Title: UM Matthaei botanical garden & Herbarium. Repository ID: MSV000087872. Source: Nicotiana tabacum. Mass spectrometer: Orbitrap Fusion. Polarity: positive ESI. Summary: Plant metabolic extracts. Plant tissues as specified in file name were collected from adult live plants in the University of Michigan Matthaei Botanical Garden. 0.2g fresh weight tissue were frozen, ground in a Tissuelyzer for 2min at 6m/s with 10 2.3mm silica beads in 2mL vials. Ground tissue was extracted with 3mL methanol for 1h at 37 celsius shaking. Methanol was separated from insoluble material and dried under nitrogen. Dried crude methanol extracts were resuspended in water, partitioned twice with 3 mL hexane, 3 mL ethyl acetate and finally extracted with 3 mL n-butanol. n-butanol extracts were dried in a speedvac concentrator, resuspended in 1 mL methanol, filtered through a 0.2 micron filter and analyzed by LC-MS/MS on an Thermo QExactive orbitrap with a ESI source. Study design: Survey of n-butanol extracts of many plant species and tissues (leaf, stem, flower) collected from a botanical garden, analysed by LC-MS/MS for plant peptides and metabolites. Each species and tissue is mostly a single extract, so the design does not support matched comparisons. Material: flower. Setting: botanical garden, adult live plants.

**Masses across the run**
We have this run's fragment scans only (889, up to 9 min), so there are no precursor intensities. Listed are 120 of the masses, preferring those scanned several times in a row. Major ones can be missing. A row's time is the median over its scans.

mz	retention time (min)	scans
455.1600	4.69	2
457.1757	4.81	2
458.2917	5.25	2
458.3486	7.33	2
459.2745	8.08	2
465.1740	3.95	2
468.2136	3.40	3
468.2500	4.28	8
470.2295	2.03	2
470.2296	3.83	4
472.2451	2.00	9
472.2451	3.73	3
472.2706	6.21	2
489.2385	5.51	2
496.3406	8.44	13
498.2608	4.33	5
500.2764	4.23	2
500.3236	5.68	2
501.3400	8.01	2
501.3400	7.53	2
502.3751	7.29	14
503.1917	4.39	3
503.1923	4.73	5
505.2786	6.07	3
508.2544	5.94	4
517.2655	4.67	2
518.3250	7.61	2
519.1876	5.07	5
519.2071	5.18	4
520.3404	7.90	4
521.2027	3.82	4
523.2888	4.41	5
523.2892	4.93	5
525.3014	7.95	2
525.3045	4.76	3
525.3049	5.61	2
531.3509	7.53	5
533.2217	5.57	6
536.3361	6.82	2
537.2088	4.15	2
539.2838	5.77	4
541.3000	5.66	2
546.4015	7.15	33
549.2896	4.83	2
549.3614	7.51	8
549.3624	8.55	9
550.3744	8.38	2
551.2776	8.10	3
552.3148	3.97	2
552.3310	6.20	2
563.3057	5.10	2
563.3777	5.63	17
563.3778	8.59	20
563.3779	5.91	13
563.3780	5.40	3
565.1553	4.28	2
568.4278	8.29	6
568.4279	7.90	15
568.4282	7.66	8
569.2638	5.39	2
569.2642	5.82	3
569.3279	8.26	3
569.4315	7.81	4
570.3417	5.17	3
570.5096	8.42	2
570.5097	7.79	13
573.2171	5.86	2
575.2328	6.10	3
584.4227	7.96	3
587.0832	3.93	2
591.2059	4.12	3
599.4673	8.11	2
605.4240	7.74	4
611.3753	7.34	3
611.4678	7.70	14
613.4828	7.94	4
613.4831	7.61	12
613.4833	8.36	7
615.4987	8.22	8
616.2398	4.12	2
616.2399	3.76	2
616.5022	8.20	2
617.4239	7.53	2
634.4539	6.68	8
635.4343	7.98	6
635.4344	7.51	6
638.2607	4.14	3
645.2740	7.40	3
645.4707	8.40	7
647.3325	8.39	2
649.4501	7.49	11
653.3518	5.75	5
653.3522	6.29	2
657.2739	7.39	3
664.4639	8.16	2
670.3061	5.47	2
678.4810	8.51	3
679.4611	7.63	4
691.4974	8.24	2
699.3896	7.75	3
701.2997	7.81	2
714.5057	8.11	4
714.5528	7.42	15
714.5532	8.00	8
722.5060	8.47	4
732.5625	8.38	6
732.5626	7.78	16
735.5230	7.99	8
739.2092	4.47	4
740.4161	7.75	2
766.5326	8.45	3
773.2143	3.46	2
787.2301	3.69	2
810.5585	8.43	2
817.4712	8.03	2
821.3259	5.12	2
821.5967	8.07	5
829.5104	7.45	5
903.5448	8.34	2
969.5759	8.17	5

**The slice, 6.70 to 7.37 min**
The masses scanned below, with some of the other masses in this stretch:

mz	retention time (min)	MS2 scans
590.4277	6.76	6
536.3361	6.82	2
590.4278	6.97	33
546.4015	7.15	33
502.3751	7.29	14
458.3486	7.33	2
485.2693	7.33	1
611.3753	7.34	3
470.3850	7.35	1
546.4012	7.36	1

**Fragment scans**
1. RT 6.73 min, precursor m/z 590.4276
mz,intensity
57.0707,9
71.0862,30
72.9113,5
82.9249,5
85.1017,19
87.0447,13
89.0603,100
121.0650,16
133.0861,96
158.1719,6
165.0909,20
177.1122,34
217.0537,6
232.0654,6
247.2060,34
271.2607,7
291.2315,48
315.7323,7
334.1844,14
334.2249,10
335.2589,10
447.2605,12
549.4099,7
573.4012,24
[M+NH4]+ of C31H56O9; a weak lead is CCCCCCCCCc1ccc(OCCOCCOCCOCCOCCOCCOCCOCCO)cc1 or something close to it. (p = 0.52).
Structure candidates for C31H56O9 [M+NH4]+, most likely first:
  CCCCCCCCCc1ccc(OCCOCCOCCOCCOCCOCCOCCOCCO)cc1: 0.42
  CCCCCCC(C)(C)c1ccc(OCCOCCOCCOCCOCCOCCOCCOCCO)cc1: 0.07
  CCC(C)CCC(CC)c1ccc(OCCOCCOCCOCCOCCOCCOCCOCCO)cc1: 0.03
  other: 0.48
Peak formulas, by exact mass:
  57.0707 C4H9+
  71.0862 C5H11+
  85.1017 C6H13+
  87.0447 C4H7O2+
  121.0650 C8H9O+
  165.0909 C10H13O2+
  247.2060 C17H27O+
  291.2315 C19H31O2+
  447.2605 C22H39O9+ loss of C9H21N
  573.4012 C31H57O9+ loss of NH3

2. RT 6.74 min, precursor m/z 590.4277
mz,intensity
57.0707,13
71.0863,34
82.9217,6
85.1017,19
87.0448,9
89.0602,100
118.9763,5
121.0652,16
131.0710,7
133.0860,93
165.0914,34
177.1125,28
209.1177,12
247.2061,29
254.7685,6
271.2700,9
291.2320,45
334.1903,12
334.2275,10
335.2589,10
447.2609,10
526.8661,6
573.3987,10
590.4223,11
[M+NH4]+ of C31H56O9; a weak lead is CCCCCCCCCc1ccc(OCCOCCOCCOCCOCCOCCOCCOCCO)cc1 or something close to it. (p = 0.52).
Structure candidates for C31H56O9 [M+NH4]+, most likely first:
  CCCCCCCCCc1ccc(OCCOCCOCCOCCOCCOCCOCCOCCO)cc1: 0.30
  CCCCCCC(C)(C)c1ccc(OCCOCCOCCOCCOCCOCCOCCOCCO)cc1: 0.20
  other: 0.50
Peak formulas, by exact mass:
  57.0707 C4H9+
  71.0863 C5H11+
  85.1017 C6H13+
  87.0448 C4H7O2+
  121.0652 C8H9O+
  131.0710 C6H11O3+
  165.0914 C10H13O2+
  209.1177 C12H17O3+
  247.2061 C17H27O+
  291.2320 C19H31O2+
  447.2609 C22H39O9+ loss of C9H21N
  573.3987 C31H57O9+ loss of NH3
  590.4223 C31H60NO9+ precursor

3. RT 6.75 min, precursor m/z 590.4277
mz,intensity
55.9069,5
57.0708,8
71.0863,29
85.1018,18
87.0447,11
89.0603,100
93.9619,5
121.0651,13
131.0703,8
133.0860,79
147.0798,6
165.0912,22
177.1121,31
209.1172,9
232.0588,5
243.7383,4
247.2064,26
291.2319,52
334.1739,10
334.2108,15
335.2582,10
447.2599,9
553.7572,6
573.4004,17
[M+NH4]+ of C31H56O9; a weak lead is CCCCCCCCCc1ccc(OCCOCCOCCOCCOCCOCCOCCOCCO)cc1 or something close to it. (p = 0.52).
Structure candidates for C31H56O9 [M+NH4]+, most likely first:
  CCCCCCCCCc1ccc(OCCOCCOCCOCCOCCOCCOCCOCCO)cc1: 0.30
  CCCCCCC(C)(C)c1ccc(OCCOCCOCCOCCOCCOCCOCCOCCO)cc1: 0.20
  other: 0.50
Peak formulas, by exact mass:
  57.0708 C4H9+
  71.0863 C5H11+
  85.1018 C6H13+
  87.0447 C4H7O2+
  121.0651 C8H9O+
  131.0703 C6H11O3+
  147.0798 C10H11O+
  165.0912 C10H13O2+
  209.1172 C12H17O3+
  247.2064 C17H27O+
  291.2319 C19H31O2+
  447.2599 C22H39O9+ loss of C9H21N
  573.4004 C31H57O9+ loss of NH3

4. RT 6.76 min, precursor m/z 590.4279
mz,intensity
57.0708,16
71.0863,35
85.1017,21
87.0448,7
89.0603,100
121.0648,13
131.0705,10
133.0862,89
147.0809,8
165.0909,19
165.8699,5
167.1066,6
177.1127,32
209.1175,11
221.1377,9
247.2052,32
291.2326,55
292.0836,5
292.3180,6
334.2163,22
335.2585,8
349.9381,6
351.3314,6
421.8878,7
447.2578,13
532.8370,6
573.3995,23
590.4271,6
[M+NH4]+ of C31H56O9; a weak lead is CCCCCCCCCc1ccc(OCCOCCOCCOCCOCCOCCOCCOCCO)cc1 or something close to it. (p = 0.52).
Structure candidates for C31H56O9 [M+NH4]+, most likely first:
  CCCCCCCCCc1ccc(OCCOCCOCCOCCOCCOCCOCCOCCO)cc1: 0.42
  CCCCCCC(C)(C)c1ccc(OCCOCCOCCOCCOCCOCCOCCOCCO)cc1: 0.07
  CCC(C)CCC(CC)c1ccc(OCCOCCOCCOCCOCCOCCOCCOCCO)cc1: 0.03
  other: 0.48
Peak formulas, by exact mass:
  57.0708 C4H9+
  71.0863 C5H11+
  85.1017 C6H13+
  87.0448 C4H7O2+
  121.0648 C8H9O+
  131.0705 C6H11O3+
  147.0809 C10H11O+
  165.0909 C10H13O2+
  167.1066 C10H15O2+
  209.1175 C12H17O3+
  247.2052 C17H27O+
  291.2326 C19H31O2+
  573.3995 C31H57O9+ loss of NH3
  590.4271 C31H60NO9+ precursor

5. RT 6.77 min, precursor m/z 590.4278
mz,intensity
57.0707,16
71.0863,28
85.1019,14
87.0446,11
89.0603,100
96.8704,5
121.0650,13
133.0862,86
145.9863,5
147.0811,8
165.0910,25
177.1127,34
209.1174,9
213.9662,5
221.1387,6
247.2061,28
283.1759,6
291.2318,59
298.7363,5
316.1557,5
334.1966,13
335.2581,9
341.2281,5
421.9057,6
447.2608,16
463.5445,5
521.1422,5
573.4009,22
[M+NH4]+ of C31H56O9; a weak lead is CCCCCCCCCc1ccc(OCCOCCOCCOCCOCCOCCOCCOCCO)cc1 or something close to it. (p = 0.52). Likely class: Phenol ethers.
Structure candidates for C31H56O9 [M+NH4]+, most likely first:
  CCCCCCCCCc1ccc(OCCOCCOCCOCCOCCOCCOCCOCCO)cc1: 0.42
  CCCCCCC(C)(C)c1ccc(OCCOCCOCCOCCOCCOCCOCCOCCO)cc1: 0.07
  CCC(C)CCC(CC)c1ccc(OCCOCCOCCOCCOCCOCCOCCOCCO)cc1: 0.03
  other: 0.48
Peak formulas, by exact mass:
  57.0707 C4H9+
  71.0863 C5H11+
  85.1019 C6H13+
  87.0446 C4H7O2+
  121.0650 C8H9O+
  147.0811 C10H11O+
  165.0910 C10H13O2+
  209.1174 C12H17O3+
  247.2061 C17H27O+
  283.1759 C12H27O7+
  291.2318 C19H31O2+
  316.1557 C18H22NO4+
  447.2608 C22H39O9+ loss of C9H21N
  573.4009 C31H57O9+ loss of NH3

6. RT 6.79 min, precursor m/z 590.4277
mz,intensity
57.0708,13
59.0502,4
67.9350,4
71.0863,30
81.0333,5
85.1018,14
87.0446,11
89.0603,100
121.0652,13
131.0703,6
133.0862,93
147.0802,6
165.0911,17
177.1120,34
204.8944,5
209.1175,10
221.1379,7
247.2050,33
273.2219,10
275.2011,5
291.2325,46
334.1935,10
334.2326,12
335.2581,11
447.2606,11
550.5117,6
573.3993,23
[M+NH4]+ of C31H56O9; a weak lead is CCCCCCCCCc1ccc(OCCOCCOCCOCCOCCOCCOCCOCCO)cc1 or something close to it. (p = 0.52).
Structure candidates for C31H56O9 [M+NH4]+, most likely first:
  CCCCCCCCCc1ccc(OCCOCCOCCOCCOCCOCCOCCOCCO)cc1: 0.30
  CCCCCCC(C)(C)c1ccc(OCCOCCOCCOCCOCCOCCOCCOCCO)cc1: 0.20
  other: 0.50
Peak formulas, by exact mass:
  57.0708 C4H9+
  71.0863 C5H11+
  81.0333 C5H5O+
  85.1018 C6H13+
  87.0446 C4H7O2+
  121.0652 C8H9O+
  131.0703 C6H11O3+
  147.0802 C10H11O+
  165.0911 C10H13O2+
  209.1175 C12H17O3+
  273.2219 C19H29O+
  275.2011 C18H27O2+
  291.2325 C19H31O2+
  447.2606 C22H39O9+ loss of C9H21N
  573.3993 C31H57O9+ loss of NH3

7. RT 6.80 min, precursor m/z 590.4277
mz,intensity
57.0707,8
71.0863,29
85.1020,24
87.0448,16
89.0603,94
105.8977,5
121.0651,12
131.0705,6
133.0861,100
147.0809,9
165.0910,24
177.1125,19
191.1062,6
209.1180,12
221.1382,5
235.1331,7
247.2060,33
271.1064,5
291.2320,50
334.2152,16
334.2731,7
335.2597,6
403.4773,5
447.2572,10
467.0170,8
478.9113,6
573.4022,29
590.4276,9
[M+NH4]+ of C31H56O9; a weak lead is CCCCCCCCCc1ccc(OCCOCCOCCOCCOCCOCCOCCOCCO)cc1 or something close to it. (p = 0.52). Likely class: Phenol ethers.
Structure candidates for C31H56O9 [M+NH4]+, most likely first:
  CCCCCCCCCc1ccc(OCCOCCOCCOCCOCCOCCOCCOCCO)cc1: 0.30
  CCCCCCC(C)(C)c1ccc(OCCOCCOCCOCCOCCOCCOCCOCCO)cc1: 0.20
  other: 0.50
Peak formulas, by exact mass:
  57.0707 C4H9+
  71.0863 C5H11+
  85.1020 C6H13+
  87.0448 C4H7O2+
  121.0651 C8H9O+
  131.0705 C6H11O3+
  147.0809 C10H11O+
  165.0910 C10H13O2+
  191.1062 C12H15O2+
  209.1180 C12H17O3+
  235.1331 C14H19O3+
  247.2060 C17H27O+
  291.2320 C19H31O2+
  573.4022 C31H57O9+ loss of NH3
  590.4276 C31H60NO9+ precursor

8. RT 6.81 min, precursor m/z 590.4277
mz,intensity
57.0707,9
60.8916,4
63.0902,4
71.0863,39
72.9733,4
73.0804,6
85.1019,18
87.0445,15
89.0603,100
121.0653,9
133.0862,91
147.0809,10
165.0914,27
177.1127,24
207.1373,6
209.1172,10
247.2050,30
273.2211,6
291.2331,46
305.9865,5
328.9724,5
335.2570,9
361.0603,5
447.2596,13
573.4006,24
[M+NH4]+ of C31H56O9; a weak lead is CCCCCCCCCc1ccc(OCCOCCOCCOCCOCCOCCOCCOCCO)cc1 or something close to it. (p = 0.53).
Structure candidates for C31H56O9 [M+NH4]+, most likely first:
  CCCCCCCCCc1ccc(OCCOCCOCCOCCOCCOCCOCCOCCO)cc1: 0.42
  CCCCCCC(C)(C)c1ccc(OCCOCCOCCOCCOCCOCCOCCOCCO)cc1: 0.07
  CCC(C)CCC(CC)c1ccc(OCCOCCOCCOCCOCCOCCOCCOCCO)cc1: 0.03
  other: 0.48
Peak formulas, by exact mass:
  57.0707 C4H9+
  71.0863 C5H11+
  85.1019 C6H13+
  87.0445 C4H7O2+
  121.0653 C8H9O+
  147.0809 C10H11O+
  165.0914 C10H13O2+
  209.1172 C12H17O3+
  273.2211 C19H29O+
  291.2331 C19H31O2+
  447.2596 C22H39O9+ loss of C9H21N
  573.4006 C31H57O9+ loss of NH3

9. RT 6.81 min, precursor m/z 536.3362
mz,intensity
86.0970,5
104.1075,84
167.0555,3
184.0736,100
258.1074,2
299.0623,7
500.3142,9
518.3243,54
A weak lead: LPC 18:2;O, C26H50NO8P, [M+H]+. (p = 0.94).
Peak formulas, by exact mass:
  86.0970 C5H12N+
  104.1075 C5H14NO+
  184.0736 C5H15NO4P+
  500.3142 C26H47NO6P+ loss of 2 H2O
  518.3243 C26H49NO7P+ loss of H2O

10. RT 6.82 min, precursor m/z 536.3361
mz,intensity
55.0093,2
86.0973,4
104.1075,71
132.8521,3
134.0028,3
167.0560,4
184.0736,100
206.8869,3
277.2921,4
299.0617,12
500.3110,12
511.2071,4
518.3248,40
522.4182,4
A weak lead: LPC 18:2;O, C26H50NO8P, [M+H]+. (p = 0.92).
Peak formulas, by exact mass:
  104.1075 C5H14NO+
  184.0736 C5H15NO4P+
  518.3248 C26H49NO7P+ loss of H2O

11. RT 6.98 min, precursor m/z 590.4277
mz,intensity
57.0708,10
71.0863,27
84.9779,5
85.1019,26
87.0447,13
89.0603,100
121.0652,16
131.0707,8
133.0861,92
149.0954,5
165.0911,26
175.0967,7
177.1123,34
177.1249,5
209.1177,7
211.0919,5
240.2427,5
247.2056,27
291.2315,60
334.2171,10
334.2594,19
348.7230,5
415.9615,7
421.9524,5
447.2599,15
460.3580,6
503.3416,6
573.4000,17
[M+NH4]+ of C31H56O9; a weak lead is CCCCCCCCCc1ccc(OCCOCCOCCOCCOCCOCCOCCOCCO)cc1 or something close to it. (p = 0.52).
Structure candidates for C31H56O9 [M+NH4]+, most likely first:
  CCCCCCCCCc1ccc(OCCOCCOCCOCCOCCOCCOCCOCCO)cc1: 0.30
  CCCCCCC(C)(C)c1ccc(OCCOCCOCCOCCOCCOCCOCCOCCO)cc1: 0.20
  other: 0.50
Peak formulas, by exact mass:
  57.0708 C4H9+
  71.0863 C5H11+
  85.1019 C6H13+
  87.0447 C4H7O2+
  121.0652 C8H9O+
  131.0707 C6H11O3+
  165.0911 C10H13O2+
  175.0967 C8H15O4+
  209.1177 C12H17O3+
  247.2056 C17H27O+
  291.2315 C19H31O2+
  334.2594 C17H36NO5+
  447.2599 C22H39O9+ loss of C9H21N
  573.4000 C31H57O9+ loss of NH3

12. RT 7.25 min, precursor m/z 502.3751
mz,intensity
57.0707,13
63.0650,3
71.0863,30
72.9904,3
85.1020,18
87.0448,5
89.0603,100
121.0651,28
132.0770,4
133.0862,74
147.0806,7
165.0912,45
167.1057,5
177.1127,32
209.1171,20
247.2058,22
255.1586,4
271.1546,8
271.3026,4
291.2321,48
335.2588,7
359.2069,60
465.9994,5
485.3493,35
Ion C27H52NO7+, likely [M+NH4]+ of C27H48O7; structure open. (p = 0.98).
Structure candidates for C27H48O7 [M+NH4]+, most likely first:
  CCCCCCC(C)(C)c1ccc(OCCOCCOCCOCCOCCOCCO)cc1: 0.21
  CCCCCCCCCc1ccc(OCCOCCOCCOCCOCCOCCO)cc1: 0.14
  other: 0.65
Peak formulas, by exact mass:
  57.0707 C4H9+
  71.0863 C5H11+
  85.1020 C6H13+
  87.0448 C4H7O2+
  121.0651 C8H9O+
  147.0806 C10H11O+
  165.0912 C10H13O2+
  209.1171 C12H17O3+
  247.2058 C17H27O+
  271.1546 C14H23O5+
  359.2069 C18H31O7+ loss of C9H21N
  485.3493 C27H49O7+ loss of NH3

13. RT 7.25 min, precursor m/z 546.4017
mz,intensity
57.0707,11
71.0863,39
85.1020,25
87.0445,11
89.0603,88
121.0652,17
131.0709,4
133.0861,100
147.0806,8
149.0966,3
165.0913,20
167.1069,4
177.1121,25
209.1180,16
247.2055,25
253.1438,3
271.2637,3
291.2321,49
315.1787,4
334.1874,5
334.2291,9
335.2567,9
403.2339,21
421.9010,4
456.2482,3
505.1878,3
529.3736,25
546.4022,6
[M+NH4]+ of C29H52O8; a weak lead is CCCCCCCCCc1ccc(OCCOCCOCCOCCOCCOCCOCCO)cc1 or something close to it. (p = 0.52). Likely class: Benzene and substituted derivatives.
Structure candidates for C29H52O8 [M+NH4]+, most likely first:
  CCCCCCCCCc1ccc(OCCOCCOCCOCCOCCOCCOCCO)cc1: 0.22
  CCCCCCC(C)(C)c1ccc(OCCOCCOCCOCCOCCOCCOCCO)cc1: 0.18
  other: 0.60
Peak formulas, by exact mass:
  57.0707 C4H9+
  71.0863 C5H11+
  85.1020 C6H13+
  87.0445 C4H7O2+
  121.0652 C8H9O+
  131.0709 C6H11O3+
  147.0806 C10H11O+
  165.0913 C10H13O2+
  209.1180 C12H17O3+
  247.2055 C17H27O+
  291.2321 C19H31O2+
  334.1874 C15H28NO7+
  403.2339 C20H35O8+ loss of C9H21N
  529.3736 C29H53O8+ loss of NH3
  546.4022 C29H56NO8+ precursor

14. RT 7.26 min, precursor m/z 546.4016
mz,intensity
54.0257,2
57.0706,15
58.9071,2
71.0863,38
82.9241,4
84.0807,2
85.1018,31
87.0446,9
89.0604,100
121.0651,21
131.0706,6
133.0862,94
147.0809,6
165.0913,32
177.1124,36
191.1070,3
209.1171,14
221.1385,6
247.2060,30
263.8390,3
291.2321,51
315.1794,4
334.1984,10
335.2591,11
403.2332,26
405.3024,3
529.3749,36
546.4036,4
[M+NH4]+ of C29H52O8; a weak lead is CCCCCCCCCc1ccc(OCCOCCOCCOCCOCCOCCOCCO)cc1 or something close to it. (p = 0.52).
Structure candidates for C29H52O8 [M+NH4]+, most likely first:
  CCCCCCCCCc1ccc(OCCOCCOCCOCCOCCOCCOCCO)cc1: 0.22
  CCCCCCC(C)(C)c1ccc(OCCOCCOCCOCCOCCOCCOCCO)cc1: 0.18
  other: 0.60
Peak formulas, by exact mass:
  57.0706 C4H9+
  71.0863 C5H11+
  85.1018 C6H13+
  87.0446 C4H7O2+
  121.0651 C8H9O+
  131.0706 C6H11O3+
  147.0809 C10H11O+
  165.0913 C10H13O2+
  209.1171 C12H17O3+
  247.2060 C17H27O+
  291.2321 C19H31O2+
  403.2332 C20H35O8+ loss of C9H21N
  529.3749 C29H53O8+ loss of NH3
  546.4036 C29H56NO8+ precursor

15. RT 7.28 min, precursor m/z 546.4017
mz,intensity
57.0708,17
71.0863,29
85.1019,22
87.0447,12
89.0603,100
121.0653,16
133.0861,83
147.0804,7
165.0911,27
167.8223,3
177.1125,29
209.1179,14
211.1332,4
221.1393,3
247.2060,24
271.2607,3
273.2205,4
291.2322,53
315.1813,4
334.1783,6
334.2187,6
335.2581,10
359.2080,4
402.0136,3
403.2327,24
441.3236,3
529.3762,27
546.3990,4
[M+NH4]+ of C29H52O8; a weak lead is CCCCCCCCCc1ccc(OCCOCCOCCOCCOCCOCCOCCO)cc1 or something close to it. (p = 0.52).
Structure candidates for C29H52O8 [M+NH4]+, most likely first:
  CCCCCCCCCc1ccc(OCCOCCOCCOCCOCCOCCOCCO)cc1: 0.22
  CCCCCCC(C)(C)c1ccc(OCCOCCOCCOCCOCCOCCOCCO)cc1: 0.18
  other: 0.60
Peak formulas, by exact mass:
  57.0708 C4H9+
  71.0863 C5H11+
  85.1019 C6H13+
  87.0447 C4H7O2+
  121.0653 C8H9O+
  147.0804 C10H11O+
  165.0911 C10H13O2+
  209.1179 C12H17O3+
  247.2060 C17H27O+
  291.2322 C19H31O2+
  315.1813 C16H27O6+
  403.2327 C20H35O8+ loss of C9H21N
  529.3762 C29H53O8+ loss of NH3
  546.3990 C29H56NO8+ precursor

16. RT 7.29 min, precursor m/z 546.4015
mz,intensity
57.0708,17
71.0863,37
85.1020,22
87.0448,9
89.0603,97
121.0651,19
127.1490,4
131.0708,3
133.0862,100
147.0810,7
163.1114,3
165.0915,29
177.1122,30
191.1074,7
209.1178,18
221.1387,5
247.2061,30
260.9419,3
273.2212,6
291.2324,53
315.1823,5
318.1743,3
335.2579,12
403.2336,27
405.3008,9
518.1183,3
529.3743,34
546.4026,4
[M+NH4]+ of C29H52O8; a weak lead is CCCCCCCCCc1ccc(OCCOCCOCCOCCOCCOCCOCCO)cc1 or something close to it. (p = 0.52). Likely class: Benzene and substituted derivatives.
Structure candidates for C29H52O8 [M+NH4]+, most likely first:
  CCCCCCCCCc1ccc(OCCOCCOCCOCCOCCOCCOCCO)cc1: 0.22
  CCCCCCC(C)(C)c1ccc(OCCOCCOCCOCCOCCOCCOCCO)cc1: 0.18
  other: 0.60
Peak formulas, by exact mass:
  57.0708 C4H9+
  71.0863 C5H11+
  85.1020 C6H13+
  87.0448 C4H7O2+
  121.0651 C8H9O+
  147.0810 C10H11O+
  165.0915 C10H13O2+
  191.1074 C12H15O2+
  209.1178 C12H17O3+
  247.2061 C17H27O+
  273.2212 C19H29O+
  291.2324 C19H31O2+
  315.1823 C16H27O6+
  403.2336 C20H35O8+ loss of C9H21N
  529.3743 C29H53O8+ loss of NH3
  546.4026 C29H56NO8+ precursor

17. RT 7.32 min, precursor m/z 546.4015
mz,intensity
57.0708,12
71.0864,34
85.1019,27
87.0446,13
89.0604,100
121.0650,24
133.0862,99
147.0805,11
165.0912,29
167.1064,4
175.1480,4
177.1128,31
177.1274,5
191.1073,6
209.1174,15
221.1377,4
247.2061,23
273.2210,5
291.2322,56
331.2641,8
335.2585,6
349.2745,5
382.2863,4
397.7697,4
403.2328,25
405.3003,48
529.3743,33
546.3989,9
[M+NH4]+ of C29H52O8; a weak lead is CCCCCCCCCc1ccc(OCCOCCOCCOCCOCCOCCOCCO)cc1 or something close to it. (p = 0.52).
Structure candidates for C29H52O8 [M+NH4]+, most likely first:
  CCCCCCCCCc1ccc(OCCOCCOCCOCCOCCOCCOCCO)cc1: 0.21
  CCCCCCC(C)(C)c1ccc(OCCOCCOCCOCCOCCOCCOCCO)cc1: 0.18
  other: 0.61
Peak formulas, by exact mass:
  57.0708 C4H9+
  71.0864 C5H11+
  85.1019 C6H13+
  87.0446 C4H7O2+
  121.0650 C8H9O+
  147.0805 C10H11O+
  165.0912 C10H13O2+
  177.1274 C12H17O+
  191.1073 C12H15O2+
  209.1174 C12H17O3+
  247.2061 C17H27O+
  273.2210 C19H29O+
  291.2322 C19H31O2+
  403.2328 C20H35O8+ loss of C9H21N
  529.3743 C29H53O8+ loss of NH3
  546.3989 C29H56NO8+ precursor

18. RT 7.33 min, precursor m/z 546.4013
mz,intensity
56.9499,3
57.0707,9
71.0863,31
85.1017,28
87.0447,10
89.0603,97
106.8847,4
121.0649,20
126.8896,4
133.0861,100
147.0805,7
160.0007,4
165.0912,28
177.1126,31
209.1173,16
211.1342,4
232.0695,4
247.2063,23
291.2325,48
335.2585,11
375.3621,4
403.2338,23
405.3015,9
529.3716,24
[M+NH4]+ of C29H52O8; a weak lead is CCCCCCCCCc1ccc(OCCOCCOCCOCCOCCOCCOCCO)cc1 or something close to it. (p = 0.52). Likely class: Benzene and substituted derivatives.
Structure candidates for C29H52O8 [M+NH4]+, most likely first:
  CCCCCCCCCc1ccc(OCCOCCOCCOCCOCCOCCOCCO)cc1: 0.22
  CCCCCCC(C)(C)c1ccc(OCCOCCOCCOCCOCCOCCOCCO)cc1: 0.18
  other: 0.60
Peak formulas, by exact mass:
  57.0707 C4H9+
  71.0863 C5H11+
  85.1017 C6H13+
  87.0447 C4H7O2+
  121.0649 C8H9O+
  147.0805 C10H11O+
  165.0912 C10H13O2+
  209.1173 C12H17O3+
  211.1342 C12H19O3+
  247.2063 C17H27O+
  291.2325 C19H31O2+
  403.2338 C20H35O8+ loss of C9H21N

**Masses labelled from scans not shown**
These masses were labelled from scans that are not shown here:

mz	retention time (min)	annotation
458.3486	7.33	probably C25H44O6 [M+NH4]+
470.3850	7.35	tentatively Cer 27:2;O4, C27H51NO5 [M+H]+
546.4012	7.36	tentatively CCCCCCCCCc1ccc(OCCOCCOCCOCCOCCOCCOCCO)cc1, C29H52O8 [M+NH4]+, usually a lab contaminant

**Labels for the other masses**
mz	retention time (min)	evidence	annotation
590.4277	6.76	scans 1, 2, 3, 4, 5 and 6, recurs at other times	tentatively CCCCCCCCCc1ccc(OCCOCCOCCOCCOCCOCCOCCOCCO)cc1 or an isomer, C31H56O9 [M+NH4]+, usually a lab contaminant (perhaps background, or a peak's tail)
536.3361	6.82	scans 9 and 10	tentatively LPC 18:2;O, C26H50NO8P [M+H]+
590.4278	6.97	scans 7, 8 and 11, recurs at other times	tentatively CCCCCCCCCc1ccc(OCCOCCOCCOCCOCCOCCOCCOCCO)cc1 or an isomer, C31H56O9 [M+NH4]+, usually a lab contaminant (perhaps background, or a peak's tail)
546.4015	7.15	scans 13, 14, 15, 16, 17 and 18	tentatively CCCCCCCCCc1ccc(OCCOCCOCCOCCOCCOCCOCCO)cc1 or an isomer, C29H52O8 [M+NH4]+, usually a lab contaminant
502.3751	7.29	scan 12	probably C27H48O7 [M+NH4]+
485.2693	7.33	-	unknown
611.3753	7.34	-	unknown